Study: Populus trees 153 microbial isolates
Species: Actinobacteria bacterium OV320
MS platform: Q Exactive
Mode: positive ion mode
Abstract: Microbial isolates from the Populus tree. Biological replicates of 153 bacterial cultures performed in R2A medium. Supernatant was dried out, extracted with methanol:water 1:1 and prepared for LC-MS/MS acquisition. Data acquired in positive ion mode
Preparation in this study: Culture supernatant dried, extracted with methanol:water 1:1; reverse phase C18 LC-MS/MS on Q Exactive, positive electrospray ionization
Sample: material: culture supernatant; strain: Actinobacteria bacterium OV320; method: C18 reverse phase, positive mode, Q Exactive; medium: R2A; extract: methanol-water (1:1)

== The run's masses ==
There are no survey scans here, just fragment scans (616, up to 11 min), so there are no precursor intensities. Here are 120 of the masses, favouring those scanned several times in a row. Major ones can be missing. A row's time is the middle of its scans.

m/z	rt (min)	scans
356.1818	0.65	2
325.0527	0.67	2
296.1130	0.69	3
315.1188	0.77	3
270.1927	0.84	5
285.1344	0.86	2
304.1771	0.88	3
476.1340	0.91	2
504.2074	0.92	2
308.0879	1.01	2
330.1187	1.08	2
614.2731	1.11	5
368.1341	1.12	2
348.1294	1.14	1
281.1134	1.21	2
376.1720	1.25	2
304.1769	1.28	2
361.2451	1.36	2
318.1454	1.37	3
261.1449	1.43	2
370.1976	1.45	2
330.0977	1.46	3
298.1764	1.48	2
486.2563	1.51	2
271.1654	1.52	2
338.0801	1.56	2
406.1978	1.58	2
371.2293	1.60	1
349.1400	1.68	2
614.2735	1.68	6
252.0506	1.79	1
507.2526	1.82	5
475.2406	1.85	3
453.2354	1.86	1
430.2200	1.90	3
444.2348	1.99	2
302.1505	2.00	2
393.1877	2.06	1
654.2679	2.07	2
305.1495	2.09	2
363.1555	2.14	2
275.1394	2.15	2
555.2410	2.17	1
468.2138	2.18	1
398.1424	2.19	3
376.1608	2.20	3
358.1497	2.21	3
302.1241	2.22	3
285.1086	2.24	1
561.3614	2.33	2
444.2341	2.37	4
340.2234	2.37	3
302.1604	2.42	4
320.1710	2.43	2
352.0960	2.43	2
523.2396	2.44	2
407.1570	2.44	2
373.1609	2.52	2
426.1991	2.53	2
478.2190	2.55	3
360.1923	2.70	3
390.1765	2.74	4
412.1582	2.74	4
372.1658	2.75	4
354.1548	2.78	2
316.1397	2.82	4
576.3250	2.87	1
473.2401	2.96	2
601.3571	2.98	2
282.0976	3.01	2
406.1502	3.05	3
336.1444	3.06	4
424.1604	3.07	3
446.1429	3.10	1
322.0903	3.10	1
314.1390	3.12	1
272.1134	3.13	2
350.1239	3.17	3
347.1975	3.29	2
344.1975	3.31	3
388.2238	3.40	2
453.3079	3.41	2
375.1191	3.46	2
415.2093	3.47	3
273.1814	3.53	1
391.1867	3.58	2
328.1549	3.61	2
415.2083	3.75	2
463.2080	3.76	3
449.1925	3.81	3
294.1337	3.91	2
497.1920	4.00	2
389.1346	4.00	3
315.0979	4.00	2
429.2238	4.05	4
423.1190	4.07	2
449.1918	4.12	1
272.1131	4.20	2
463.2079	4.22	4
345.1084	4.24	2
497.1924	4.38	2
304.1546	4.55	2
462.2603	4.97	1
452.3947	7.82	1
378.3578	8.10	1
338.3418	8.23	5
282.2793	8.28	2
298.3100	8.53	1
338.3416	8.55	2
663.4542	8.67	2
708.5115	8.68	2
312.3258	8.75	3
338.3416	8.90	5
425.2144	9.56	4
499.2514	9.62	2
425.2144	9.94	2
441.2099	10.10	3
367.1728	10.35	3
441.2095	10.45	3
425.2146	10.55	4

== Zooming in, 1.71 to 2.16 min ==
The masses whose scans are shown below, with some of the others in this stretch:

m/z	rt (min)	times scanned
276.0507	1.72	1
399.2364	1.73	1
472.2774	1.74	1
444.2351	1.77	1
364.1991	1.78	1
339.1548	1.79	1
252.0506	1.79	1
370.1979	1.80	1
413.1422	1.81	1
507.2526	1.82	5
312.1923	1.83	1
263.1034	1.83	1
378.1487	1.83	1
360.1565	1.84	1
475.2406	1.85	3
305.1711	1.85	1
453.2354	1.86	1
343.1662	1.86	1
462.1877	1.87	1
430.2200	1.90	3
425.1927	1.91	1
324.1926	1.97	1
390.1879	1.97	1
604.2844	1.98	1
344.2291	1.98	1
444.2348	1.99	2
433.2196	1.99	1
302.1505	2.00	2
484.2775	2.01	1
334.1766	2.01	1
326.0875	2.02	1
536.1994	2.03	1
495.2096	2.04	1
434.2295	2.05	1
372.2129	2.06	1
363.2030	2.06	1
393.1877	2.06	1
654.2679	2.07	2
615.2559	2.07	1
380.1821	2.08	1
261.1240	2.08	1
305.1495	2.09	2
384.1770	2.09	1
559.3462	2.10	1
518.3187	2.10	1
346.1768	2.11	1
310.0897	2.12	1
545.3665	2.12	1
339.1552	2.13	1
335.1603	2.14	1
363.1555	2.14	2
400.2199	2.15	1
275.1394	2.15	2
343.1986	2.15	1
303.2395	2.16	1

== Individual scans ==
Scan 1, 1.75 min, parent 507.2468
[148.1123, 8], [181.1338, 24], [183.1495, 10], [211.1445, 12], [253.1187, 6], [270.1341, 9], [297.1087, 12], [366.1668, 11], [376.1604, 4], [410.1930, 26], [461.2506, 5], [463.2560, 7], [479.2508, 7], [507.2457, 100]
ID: Likely formula C24H34N4O8 ([M+H]+, ion C24H35N4O8+). This scan alone may not settle the call.
Annotated peaks:
m/z 148.1123 C10H14N+
m/z 181.1338 C10H17N2O+
m/z 183.1495 C10H19N2O+
m/z 211.1445 C11H19N2O2+
m/z 253.1187 C12H17N2O4+
m/z 270.1341 C13H20NO5+
m/z 297.1087 C13H17N2O6+
m/z 366.1668 C17H24N3O6+
m/z 376.1604 C14H24N4O8+•
m/z 410.1930 C19H28N3O7+
m/z 463.2560 C23H35N4O6+
m/z 479.2508 C23H35N4O7+
m/z 507.2457 precursor
Structure candidates for C24H34N4O8 [M+H]+, most likely first:
CC(C)C(NC(=O)C1CCCN1C(=O)C(N)Cc1ccc(O)cc1)C(=O)NC(CCC(=O)O)C(=O)O (in silico) 13%
none of these 87%

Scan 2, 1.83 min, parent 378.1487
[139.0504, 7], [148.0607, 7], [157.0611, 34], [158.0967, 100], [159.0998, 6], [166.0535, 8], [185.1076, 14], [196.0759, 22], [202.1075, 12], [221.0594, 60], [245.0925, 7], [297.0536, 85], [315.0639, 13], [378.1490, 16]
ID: Likely formula C18H23N3O4S ([M+H]+, ion C18H24N3O4S+).
Annotated peaks:
m/z 139.0504 C6H7N2O2+
m/z 148.0607 C5H10NO4+
m/z 157.0611 C6H9N2O3+
m/z 158.0967 C11H12N+
m/z 166.0535 C5H12NO3S+
m/z 185.1076 C12H13N2+
m/z 202.1075 C9H16NO4+
m/z 245.0925 C13H13N2O3+
m/z 378.1490 precursor
Structure candidates for C18H23N3O4S [M+H]+, most likely first:
CC1NC(C(=O)NC(CC[S+](C)[O-])C(=O)O)Cc2c1[nH]c1ccccc21 (in silico) 10%
none of these 90%

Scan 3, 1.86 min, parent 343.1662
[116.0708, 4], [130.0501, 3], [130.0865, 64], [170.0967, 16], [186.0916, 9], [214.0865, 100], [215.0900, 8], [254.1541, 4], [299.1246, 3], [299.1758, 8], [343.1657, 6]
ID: Small ions: 170.0967 C12H12N+. Ranked ion formulas (unconfirmed): C19H23N2O4+ 0.19. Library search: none.

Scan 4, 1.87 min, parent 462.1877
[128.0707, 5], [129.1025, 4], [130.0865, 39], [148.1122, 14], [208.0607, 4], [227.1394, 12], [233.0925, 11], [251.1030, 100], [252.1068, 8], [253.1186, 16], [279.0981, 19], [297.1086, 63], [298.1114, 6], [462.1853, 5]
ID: Small ions: 148.1122 C10H14N+, 130.0865 C6H12NO2+. Ranked ion formulas (unconfirmed): C22H28N3O8+ 0.27. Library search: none.

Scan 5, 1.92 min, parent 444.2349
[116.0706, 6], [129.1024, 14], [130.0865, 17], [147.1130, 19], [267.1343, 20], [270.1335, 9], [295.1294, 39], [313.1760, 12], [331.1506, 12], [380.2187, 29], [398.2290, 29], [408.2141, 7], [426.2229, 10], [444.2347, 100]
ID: Likely formula C20H33N3O8 ([M+H]+, ion C20H34N3O8+).
Annotated peaks:
m/z 116.0706 C5H10NO2+
m/z 129.1024 C6H13N2O+
m/z 130.0865 C6H12NO2+
m/z 147.1130 C6H15N2O2+
m/z 267.1343 C13H19N2O4+
m/z 270.1335 C13H20NO5+
m/z 295.1294 C14H19N2O5+
m/z 313.1760 C15H25N2O5+
m/z 331.1506 C14H23N2O7+
m/z 380.2187 C19H30N3O5+
m/z 398.2290 C19H32N3O6+
m/z 408.2141 C20H30N3O6+
m/z 426.2229 C20H32N3O7+
m/z 444.2347 precursor

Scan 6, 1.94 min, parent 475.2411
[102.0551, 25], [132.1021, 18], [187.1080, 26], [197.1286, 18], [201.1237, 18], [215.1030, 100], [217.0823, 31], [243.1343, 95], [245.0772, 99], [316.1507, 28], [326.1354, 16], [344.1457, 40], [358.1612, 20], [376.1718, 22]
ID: Likely formula C20H34N4O9 ([M+H]+, ion C20H35N4O9+).
Annotated peaks:
m/z 102.0551 C4H8NO2+
m/z 132.1021 C6H14NO2+
m/z 187.1080 C8H15N2O3+
m/z 197.1286 C10H17N2O2+
m/z 201.1237 C9H17N2O3+
m/z 215.1030 C9H15N2O4+
m/z 217.0823 C8H13N2O5+
m/z 243.1343 C11H19N2O4+
m/z 245.0772 C9H13N2O6+
m/z 316.1507 C13H22N3O6+
m/z 326.1354 C14H20N3O6+
m/z 344.1457 C14H22N3O7+
m/z 358.1612 C15H24N3O7+
m/z 376.1718 C15H26N3O8+

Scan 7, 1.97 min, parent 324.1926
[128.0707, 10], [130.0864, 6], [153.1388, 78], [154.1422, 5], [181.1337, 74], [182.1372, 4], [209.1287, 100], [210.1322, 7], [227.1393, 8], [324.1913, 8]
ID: Likely formula C16H25N3O4 ([M+H]+, ion C16H26N3O4+).
Annotated peaks:
m/z 128.0707 C6H10NO2+
m/z 130.0864 C6H12NO2+
m/z 153.1388 C9H17N2+
m/z 181.1337 C10H17N2O+
m/z 209.1287 C11H17N2O2+
m/z 227.1393 C11H19N2O3+
m/z 324.1913 precursor

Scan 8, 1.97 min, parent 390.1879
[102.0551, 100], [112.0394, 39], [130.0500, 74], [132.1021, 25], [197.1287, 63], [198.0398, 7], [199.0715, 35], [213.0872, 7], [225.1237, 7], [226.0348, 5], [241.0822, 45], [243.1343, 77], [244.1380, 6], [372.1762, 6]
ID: Likely formula C16H27N3O8 ([M+H]+, ion C16H28N3O8+).
Annotated peaks:
m/z 102.0551 C4H8NO2+
m/z 112.0394 C5H6NO2+
m/z 130.0500 C5H8NO3+
m/z 132.1021 C6H14NO2+
m/z 197.1287 C10H17N2O2+
m/z 198.0398 C8H8NO5+
m/z 199.0715 C8H11N2O4+
m/z 213.0872 C9H13N2O4+
m/z 225.1237 C11H17N2O3+
m/z 241.0822 C10H13N2O5+
m/z 243.1343 C11H19N2O4+
m/z 372.1762 C16H26N3O7+

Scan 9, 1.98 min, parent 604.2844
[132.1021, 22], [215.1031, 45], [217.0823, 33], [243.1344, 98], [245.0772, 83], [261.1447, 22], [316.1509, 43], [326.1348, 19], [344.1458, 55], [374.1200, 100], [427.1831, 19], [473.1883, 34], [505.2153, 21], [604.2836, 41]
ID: Likely formula C25H41N5O12 ([M+H]+, ion C25H42N5O12+).
Annotated peaks:
m/z 132.1021 C6H14NO2+
m/z 215.1031 C9H15N2O4+
m/z 217.0823 C8H13N2O5+
m/z 243.1344 C11H19N2O4+
m/z 245.0772 C9H13N2O6+
m/z 261.1447 C11H21N2O5+
m/z 316.1509 C13H22N3O6+
m/z 326.1348 C14H20N3O6+
m/z 344.1458 C14H22N3O7+
m/z 374.1200 C14H20N3O9+
m/z 473.1883 C19H29N4O10+
m/z 505.2153 C20H33N4O11+
m/z 604.2836 precursor

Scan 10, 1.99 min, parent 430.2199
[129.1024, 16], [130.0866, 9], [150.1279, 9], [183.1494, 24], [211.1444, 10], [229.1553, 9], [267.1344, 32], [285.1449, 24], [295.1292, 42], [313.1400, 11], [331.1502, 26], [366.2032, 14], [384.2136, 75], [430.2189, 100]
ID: Likely formula C19H31N3O8 ([M+H]+, ion C19H32N3O8+).
Annotated peaks:
m/z 129.1024 C6H13N2O+
m/z 130.0866 C6H12NO2+
m/z 150.1279 C10H16N+
m/z 183.1494 C10H19N2O+
m/z 211.1444 C11H19N2O2+
m/z 229.1553 C11H21N2O3+
m/z 267.1344 C13H19N2O4+
m/z 285.1449 C13H21N2O5+
m/z 295.1292 C14H19N2O5+
m/z 313.1400 C14H21N2O6+
m/z 331.1502 C14H23N2O7+
m/z 366.2032 C18H28N3O5+
m/z 384.2136 C18H30N3O6+
m/z 430.2189 precursor

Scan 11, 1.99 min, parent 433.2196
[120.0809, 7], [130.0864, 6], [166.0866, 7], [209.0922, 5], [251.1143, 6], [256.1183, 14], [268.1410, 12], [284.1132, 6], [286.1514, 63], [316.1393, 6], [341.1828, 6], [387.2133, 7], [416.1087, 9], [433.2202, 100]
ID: Likely formula C20H28N6O5 ([M+H]+, ion C20H29N6O5+).
Annotated peaks:
m/z 120.0809 C8H10N+
m/z 130.0864 C6H12NO2+
m/z 166.0866 C9H12NO2+
m/z 209.0922 C10H13N2O3+
m/z 251.1143 C11H15N4O3+
m/z 268.1410 C11H18N5O3+
m/z 284.1132 C14H14N5O2+
m/z 286.1514 C11H20N5O4+
m/z 316.1393 C15H18N5O3+
m/z 341.1828 C15H25N4O5+
m/z 387.2133 C19H27N6O3+
m/z 433.2202 precursor

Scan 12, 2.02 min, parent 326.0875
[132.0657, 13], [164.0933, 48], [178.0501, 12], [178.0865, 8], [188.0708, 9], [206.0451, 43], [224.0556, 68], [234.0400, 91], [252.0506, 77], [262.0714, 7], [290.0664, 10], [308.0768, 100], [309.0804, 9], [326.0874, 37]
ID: Likely formula C14H15NO8 ([M+H]+, ion C14H16NO8+).
Annotated peaks:
m/z 132.0657 C5H10NO3+
m/z 178.0501 C9H8NO3+
m/z 178.0865 C10H12NO2+
m/z 188.0708 C11H10NO2+
m/z 206.0451 C10H8NO4+
m/z 224.0556 C10H10NO5+
m/z 234.0400 C11H8NO5+
m/z 252.0506 C11H10NO6+
m/z 262.0714 C13H12NO5+
m/z 290.0664 C14H12NO6+
m/z 308.0768 C14H14NO7+
m/z 326.0874 precursor
Structure candidates for C14H15NO8 [M+H]+, most likely first:
Pancratistatin, O=C1NC2C(O)C(O)C(O)C(O)C2c2cc3c(c(O)c21)OCO3 39%
none of these 61%

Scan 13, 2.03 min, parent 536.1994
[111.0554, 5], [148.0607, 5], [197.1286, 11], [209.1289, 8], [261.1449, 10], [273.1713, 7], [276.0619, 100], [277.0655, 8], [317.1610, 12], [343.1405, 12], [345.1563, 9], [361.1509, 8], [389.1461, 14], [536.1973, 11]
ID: Small ions: 111.0554 C5H7N2O+. Ranked ion formulas (unconfirmed): C23H30N5O10+ 0.20. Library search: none.

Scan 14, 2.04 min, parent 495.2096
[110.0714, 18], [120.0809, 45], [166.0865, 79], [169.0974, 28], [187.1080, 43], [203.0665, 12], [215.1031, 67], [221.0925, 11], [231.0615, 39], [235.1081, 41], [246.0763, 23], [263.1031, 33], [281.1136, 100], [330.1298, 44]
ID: Likely formula C22H30N4O9 ([M+H]+, ion C22H31N4O9+).
Annotated peaks:
m/z 110.0714 C5H8N3+
m/z 120.0809 C8H10N+
m/z 166.0865 C9H12NO2+
m/z 169.0974 C8H13N2O2+
m/z 187.1080 C8H15N2O3+
m/z 203.0665 C7H11N2O5+
m/z 215.1031 C9H15N2O4+
m/z 221.0925 C11H13N2O3+
m/z 231.0615 C8H11N2O6+
m/z 235.1081 C12H15N2O3+
m/z 246.0763 C13H12NO4+
m/z 263.1031 C13H15N2O4+
m/z 281.1136 C13H17N2O5+
m/z 330.1298 C13H20N3O7+
Structure candidates for C22H30N4O9 [M+H]+, most likely first:
CC(C)C(N)C(=O)NC(CC(=O)O)C(=O)NC(CC(=O)O)C(=O)NC(Cc1ccccc1)C(=O)O (in silico) 16%
none of these 84%

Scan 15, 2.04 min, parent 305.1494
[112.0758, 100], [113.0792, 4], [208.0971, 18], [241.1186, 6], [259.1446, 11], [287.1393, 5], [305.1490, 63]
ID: Composition C16H21N2O4+; not identified further.
Annotated peaks:
m/z 112.0758 C6H10NO+
m/z 208.0971 C11H14NO3+
m/z 241.1186 C11H17N2O4+
m/z 259.1446 C15H19N2O2+
m/z 287.1393 C16H19N2O3+
m/z 305.1490 precursor

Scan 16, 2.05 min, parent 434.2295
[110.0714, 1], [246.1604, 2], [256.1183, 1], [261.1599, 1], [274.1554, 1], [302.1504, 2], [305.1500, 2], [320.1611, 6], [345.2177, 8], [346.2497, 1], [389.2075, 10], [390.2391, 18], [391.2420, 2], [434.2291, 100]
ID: Neutral losses: CO2 to 390.2391, CH3NO to 389.2075. Ranked ion formulas (unconfirmed): C22H32N3O6+ 0.23. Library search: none.

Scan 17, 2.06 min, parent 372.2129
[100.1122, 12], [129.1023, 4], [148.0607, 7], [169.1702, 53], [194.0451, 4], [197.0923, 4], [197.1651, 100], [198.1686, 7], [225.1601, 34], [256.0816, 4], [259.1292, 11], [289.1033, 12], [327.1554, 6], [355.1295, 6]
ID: Likely formula C17H29N3O6 ([M+H]+, ion C17H30N3O6+).
Annotated peaks:
m/z 100.1122 C6H14N+
m/z 148.0607 C5H10NO4+
m/z 169.1702 C10H21N2+
m/z 194.0451 C9H8NO4+
m/z 197.0923 C9H13N2O3+
m/z 197.1651 C11H21N2O+
m/z 225.1601 C12H21N2O2+
m/z 256.0816 C11H14NO6+
m/z 259.1292 C11H19N2O5+
m/z 327.1554 C15H23N2O6+

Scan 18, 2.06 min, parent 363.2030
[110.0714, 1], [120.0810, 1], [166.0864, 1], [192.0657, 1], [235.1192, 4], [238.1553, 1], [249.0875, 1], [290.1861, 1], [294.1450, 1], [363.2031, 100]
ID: Likely formula C18H26N4O4 ([M+H]+, ion C18H27N4O4+).
Annotated peaks:
m/z 110.0714 C5H8N3+
m/z 120.0810 C8H10N+
m/z 166.0864 C9H12NO2+
m/z 192.0657 C10H10NO3+
m/z 235.1192 C11H15N4O2+
m/z 238.1553 C12H20N3O2+
m/z 249.0875 C12H13N2O4+
m/z 290.1861 C16H24N3O2+
m/z 294.1450 C14H20N3O4+
m/z 363.2031 precursor
Structure candidates for C18H26N4O4 [M+H]+, most likely first:
CCOC(=O)c1cnc(N2C3CCC2CN(C(=O)OC(C)(C)C)C3)nc1 11%
CCOC(=O)c1cnc(N2CC3CN(C(=O)OC(C)(C)C)CC3C2)nc1 3%
none of these 86%

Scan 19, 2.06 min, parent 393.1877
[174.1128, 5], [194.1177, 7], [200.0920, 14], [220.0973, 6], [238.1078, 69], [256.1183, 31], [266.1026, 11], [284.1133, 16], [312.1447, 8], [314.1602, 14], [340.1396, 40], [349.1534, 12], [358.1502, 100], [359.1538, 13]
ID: Ion formula probably C16H29N2O9+. Another ion of the same compound would help confirm this.
Annotated peaks:
m/z 174.1128 C8H16NO3+
m/z 194.1177 C11H16NO2+
m/z 200.0920 C9H14NO4+
m/z 256.1183 C12H18NO5+
m/z 266.1026 C13H16NO5+
m/z 284.1133 C13H18NO6+
m/z 312.1447 C15H22NO6+
m/z 314.1602 C15H24NO6+
m/z 340.1396 C16H22NO7+
m/z 358.1502 C16H24NO8+

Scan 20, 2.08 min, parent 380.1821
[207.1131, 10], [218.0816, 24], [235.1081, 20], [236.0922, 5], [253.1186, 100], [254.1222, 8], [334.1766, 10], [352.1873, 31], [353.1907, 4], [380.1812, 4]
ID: Likely formula C18H25N3O6 ([M+H]+, ion C18H26N3O6+).
Annotated peaks:
m/z 207.1131 C11H15N2O2+
m/z 218.0816 C12H12NO3+
m/z 235.1081 C12H15N2O3+
m/z 236.0922 C12H14NO4+
m/z 253.1186 C12H17N2O4+
m/z 334.1766 C17H24N3O4+
m/z 352.1873 C17H26N3O5+
m/z 380.1812 precursor

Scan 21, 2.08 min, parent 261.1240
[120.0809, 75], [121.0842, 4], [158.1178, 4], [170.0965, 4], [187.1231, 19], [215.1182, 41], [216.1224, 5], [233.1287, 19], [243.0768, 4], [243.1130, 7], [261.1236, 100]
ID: Composition C14H17N2O3+; not identified further. May be an in-source fragment.
Annotated peaks:
m/z 120.0809 C8H10N+
m/z 170.0965 C12H12N+
m/z 187.1231 C12H15N2+
m/z 215.1182 C13H15N2O+
m/z 233.1287 C13H17N2O2+
m/z 243.1130 C14H15N2O2+
m/z 261.1236 precursor

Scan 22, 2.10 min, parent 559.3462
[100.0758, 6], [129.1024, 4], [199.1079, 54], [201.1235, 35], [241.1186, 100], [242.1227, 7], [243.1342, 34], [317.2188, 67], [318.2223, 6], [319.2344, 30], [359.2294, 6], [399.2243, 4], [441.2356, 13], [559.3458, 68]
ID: Level 3: C25H46N6O8 | [M+H]+ | CC(=O)N(O)CCCCCNC(=O)CCC(=O)N(O)CCCCCNC(=O)CCC(=O)NCCCCNC=O or isomer.
Annotated peaks:
m/z 317.2188 C14H29N4O4+
m/z 319.2344 C14H31N4O4+
m/z 359.2294 C16H31N4O5+
m/z 399.2243 C18H31N4O6+
m/z 441.2356 C20H33N4O7+
m/z 559.3458 precursor

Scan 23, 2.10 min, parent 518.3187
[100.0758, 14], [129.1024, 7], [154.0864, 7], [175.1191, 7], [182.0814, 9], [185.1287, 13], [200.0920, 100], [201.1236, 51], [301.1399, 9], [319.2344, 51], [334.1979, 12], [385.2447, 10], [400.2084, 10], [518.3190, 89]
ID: Likely formula C23H43N5O8 ([M+H]+, ion C23H44N5O8+).
Annotated peaks:
m/z 100.0758 C5H10NO+
m/z 129.1024 C6H13N2O+
m/z 154.0864 C8H12NO2+
m/z 175.1191 C6H15N4O2+
m/z 182.0814 C9H12NO3+
m/z 185.1287 C9H17N2O2+
m/z 200.0920 C9H14NO4+
m/z 201.1236 C9H17N2O3+
m/z 301.1399 C13H21N2O6+
m/z 319.2344 C14H31N4O4+
m/z 334.1979 C14H28N3O6+
m/z 385.2447 C18H33N4O5+
m/z 400.2084 C18H30N3O7+
m/z 518.3190 precursor
Structure candidates for C23H43N5O8 [M+H]+, most likely first:
NCCCCCN(O)C(=O)CCC(=O)NCCCCCN(O)C(=O)CCC(=O)NCCCCC(=O)O (in silico) 9%
CC(C)C(NC(=O)CCC(=O)N(O)CCCCCNC(=O)CCC(=O)N(O)CCCCCN)C(=O)O (in silico) 8%
none of these 83%

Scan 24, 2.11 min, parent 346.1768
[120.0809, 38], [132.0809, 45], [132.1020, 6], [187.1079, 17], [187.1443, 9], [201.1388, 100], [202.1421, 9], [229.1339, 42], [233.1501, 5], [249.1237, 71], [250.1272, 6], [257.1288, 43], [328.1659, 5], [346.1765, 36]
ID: Ranked ion formulas (unconfirmed): C18H24N3O4+ 0.88. The first would be C18H23N3O4 as [M+H]+. Under C18H24N3O4+: peaks explained: 328.1659 C18H22N3O3+, 257.1288 C15H17N2O2+, 249.1237 C13H17N2O3+, 229.1339 C14H17N2O+, 201.1388 C13H17N2+, 187.1443 C9H19N2O2+, 187.1079 C8H15N2O3+, 132.1020 C6H14NO2+, 132.0809 C9H10N+, 120.0809 C8H10N+. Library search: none.

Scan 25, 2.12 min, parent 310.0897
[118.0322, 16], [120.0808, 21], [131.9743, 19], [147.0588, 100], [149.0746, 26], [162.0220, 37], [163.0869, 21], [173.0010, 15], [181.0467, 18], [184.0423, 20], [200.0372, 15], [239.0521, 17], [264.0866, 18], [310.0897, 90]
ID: Neutral losses: C5H7NO3 to 181.0467. Small ions: 120.0808 C8H10N+. No confident formula. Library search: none.

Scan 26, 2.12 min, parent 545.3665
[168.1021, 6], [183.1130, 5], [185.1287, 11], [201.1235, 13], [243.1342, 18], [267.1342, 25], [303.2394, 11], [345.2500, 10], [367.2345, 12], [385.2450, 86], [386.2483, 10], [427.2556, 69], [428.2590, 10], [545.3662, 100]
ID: Tentatively CC(=O)N(O)CCCCCNC(=O)CCC(=O)NCCCCCNC(=O)CCC(=O)N(O)CCCCCN or a related isomer (C25H48N6O7, [M+H]+).
Annotated peaks:
m/z 168.1021 C9H14NO2+
m/z 183.1130 C9H15N2O2+
m/z 185.1287 C9H17N2O2+
m/z 201.1235 C9H17N2O3+
m/z 303.2394 C14H31N4O3+
m/z 345.2500 C16H33N4O4+
m/z 367.2345 C18H31N4O4+
m/z 385.2450 C18H33N4O5+
m/z 427.2556 C20H35N4O6+
m/z 545.3662 precursor
Structure candidates for C25H48N6O7 [M+H]+, most likely first:
CC(=O)N(O)CCCCCNC(=O)CCC(=O)NCCCCCNC(=O)CCC(=O)N(O)CCCCCN 28%
CC(=O)N(O)CCCCCNC(=O)CCC(=O)N(O)CCCCCNC(=O)CCC(=O)NCCCCCN 12%
none of these 60%

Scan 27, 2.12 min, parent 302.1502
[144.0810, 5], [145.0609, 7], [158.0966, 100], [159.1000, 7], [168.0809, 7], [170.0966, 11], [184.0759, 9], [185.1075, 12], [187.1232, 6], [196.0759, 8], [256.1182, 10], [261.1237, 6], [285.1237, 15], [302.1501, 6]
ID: Composition C16H20N3O3+; not identified further.
Annotated peaks:
m/z 144.0810 C10H10N+
m/z 145.0609 C5H9N2O3+
m/z 158.0966 C11H12N+
m/z 168.0809 C12H10N+
m/z 170.0966 C12H12N+
m/z 184.0759 C12H10NO+
m/z 185.1075 C12H13N2+
m/z 187.1232 C12H15N2+
m/z 196.0759 C13H10NO+
m/z 261.1237 C14H17N2O3+
m/z 285.1237 C16H17N2O3+
m/z 302.1501 precursor

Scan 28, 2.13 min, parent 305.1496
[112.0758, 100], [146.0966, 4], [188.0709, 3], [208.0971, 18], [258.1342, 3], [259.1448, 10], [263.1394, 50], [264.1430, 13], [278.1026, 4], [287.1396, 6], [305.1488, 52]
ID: Composition C16H21N2O4+; not identified further. Likely class: Carboxylic acids and derivatives.
Annotated peaks:
m/z 112.0758 C6H10NO+
m/z 208.0971 C11H14NO3+
m/z 259.1448 C15H19N2O2+
m/z 263.1394 C14H19N2O3+
m/z 287.1396 C16H19N2O3+
m/z 305.1488 precursor

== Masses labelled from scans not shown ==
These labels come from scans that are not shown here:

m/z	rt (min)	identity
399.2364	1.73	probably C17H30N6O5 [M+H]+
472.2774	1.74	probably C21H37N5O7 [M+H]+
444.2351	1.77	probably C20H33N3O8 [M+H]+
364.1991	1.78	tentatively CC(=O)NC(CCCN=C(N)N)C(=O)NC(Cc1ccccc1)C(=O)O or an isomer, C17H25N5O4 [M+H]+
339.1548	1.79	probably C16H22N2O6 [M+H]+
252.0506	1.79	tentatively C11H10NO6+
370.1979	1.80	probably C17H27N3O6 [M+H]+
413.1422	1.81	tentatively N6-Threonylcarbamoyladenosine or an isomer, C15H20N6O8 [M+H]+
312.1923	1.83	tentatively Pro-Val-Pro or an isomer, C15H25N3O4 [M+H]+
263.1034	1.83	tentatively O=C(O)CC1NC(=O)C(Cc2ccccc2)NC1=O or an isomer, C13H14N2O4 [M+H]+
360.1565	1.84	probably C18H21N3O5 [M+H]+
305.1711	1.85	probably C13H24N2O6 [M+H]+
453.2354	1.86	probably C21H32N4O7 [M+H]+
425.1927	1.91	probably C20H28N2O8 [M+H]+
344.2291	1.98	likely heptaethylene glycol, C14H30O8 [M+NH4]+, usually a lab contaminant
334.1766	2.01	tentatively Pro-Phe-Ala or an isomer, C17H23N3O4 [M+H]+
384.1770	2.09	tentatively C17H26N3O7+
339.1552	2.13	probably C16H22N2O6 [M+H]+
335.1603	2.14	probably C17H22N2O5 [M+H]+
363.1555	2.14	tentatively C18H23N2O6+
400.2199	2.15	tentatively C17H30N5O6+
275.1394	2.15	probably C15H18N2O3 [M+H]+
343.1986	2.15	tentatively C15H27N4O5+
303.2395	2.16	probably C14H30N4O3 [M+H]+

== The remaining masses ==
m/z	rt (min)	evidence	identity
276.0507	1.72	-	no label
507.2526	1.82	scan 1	probably C24H34N4O8 [M+H]+
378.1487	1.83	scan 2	probably C18H23N3O4S [M+H]+
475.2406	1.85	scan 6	probably C20H34N4O9 [M+H]+
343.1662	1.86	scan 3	no label
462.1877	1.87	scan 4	no label
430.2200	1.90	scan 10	probably C19H31N3O8 [M+H]+
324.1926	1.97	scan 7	probably C16H25N3O4 [M+H]+
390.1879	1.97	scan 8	probably C16H27N3O8 [M+H]+
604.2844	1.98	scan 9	probably C25H41N5O12 [M+H]+
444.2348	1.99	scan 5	probably C20H33N3O8 [M+H]+
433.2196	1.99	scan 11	probably C20H28N6O5 [M+H]+
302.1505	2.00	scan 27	C16H20N3O3+
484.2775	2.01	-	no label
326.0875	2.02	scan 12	probably C14H15NO8 [M+H]+
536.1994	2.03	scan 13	no label
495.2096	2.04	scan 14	probably C22H30N4O9 [M+H]+
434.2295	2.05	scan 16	no label
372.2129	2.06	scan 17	probably C17H29N3O6 [M+H]+
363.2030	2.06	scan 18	probably C18H26N4O4 [M+H]+
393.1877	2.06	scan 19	tentatively C16H29N2O9+
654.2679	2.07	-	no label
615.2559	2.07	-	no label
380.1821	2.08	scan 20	probably C18H25N3O6 [M+H]+
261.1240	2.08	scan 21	C14H17N2O3+
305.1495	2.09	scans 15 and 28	C16H21N2O4+
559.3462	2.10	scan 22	tentatively CC(=O)N(O)CCCCCNC(=O)CCC(=O)N(O)CCCCCNC(=O)CCC(=O)NCCCCNC=O or an isomer, C25H46N6O8 [M+H]+
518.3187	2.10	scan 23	probably C23H43N5O8 [M+H]+
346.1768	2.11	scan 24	no label
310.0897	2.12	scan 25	no label
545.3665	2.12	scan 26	tentatively CC(=O)N(O)CCCCCNC(=O)CCC(=O)NCCCCCNC(=O)CCC(=O)N(O)CCCCCN or an isomer, C25H48N6O7 [M+H]+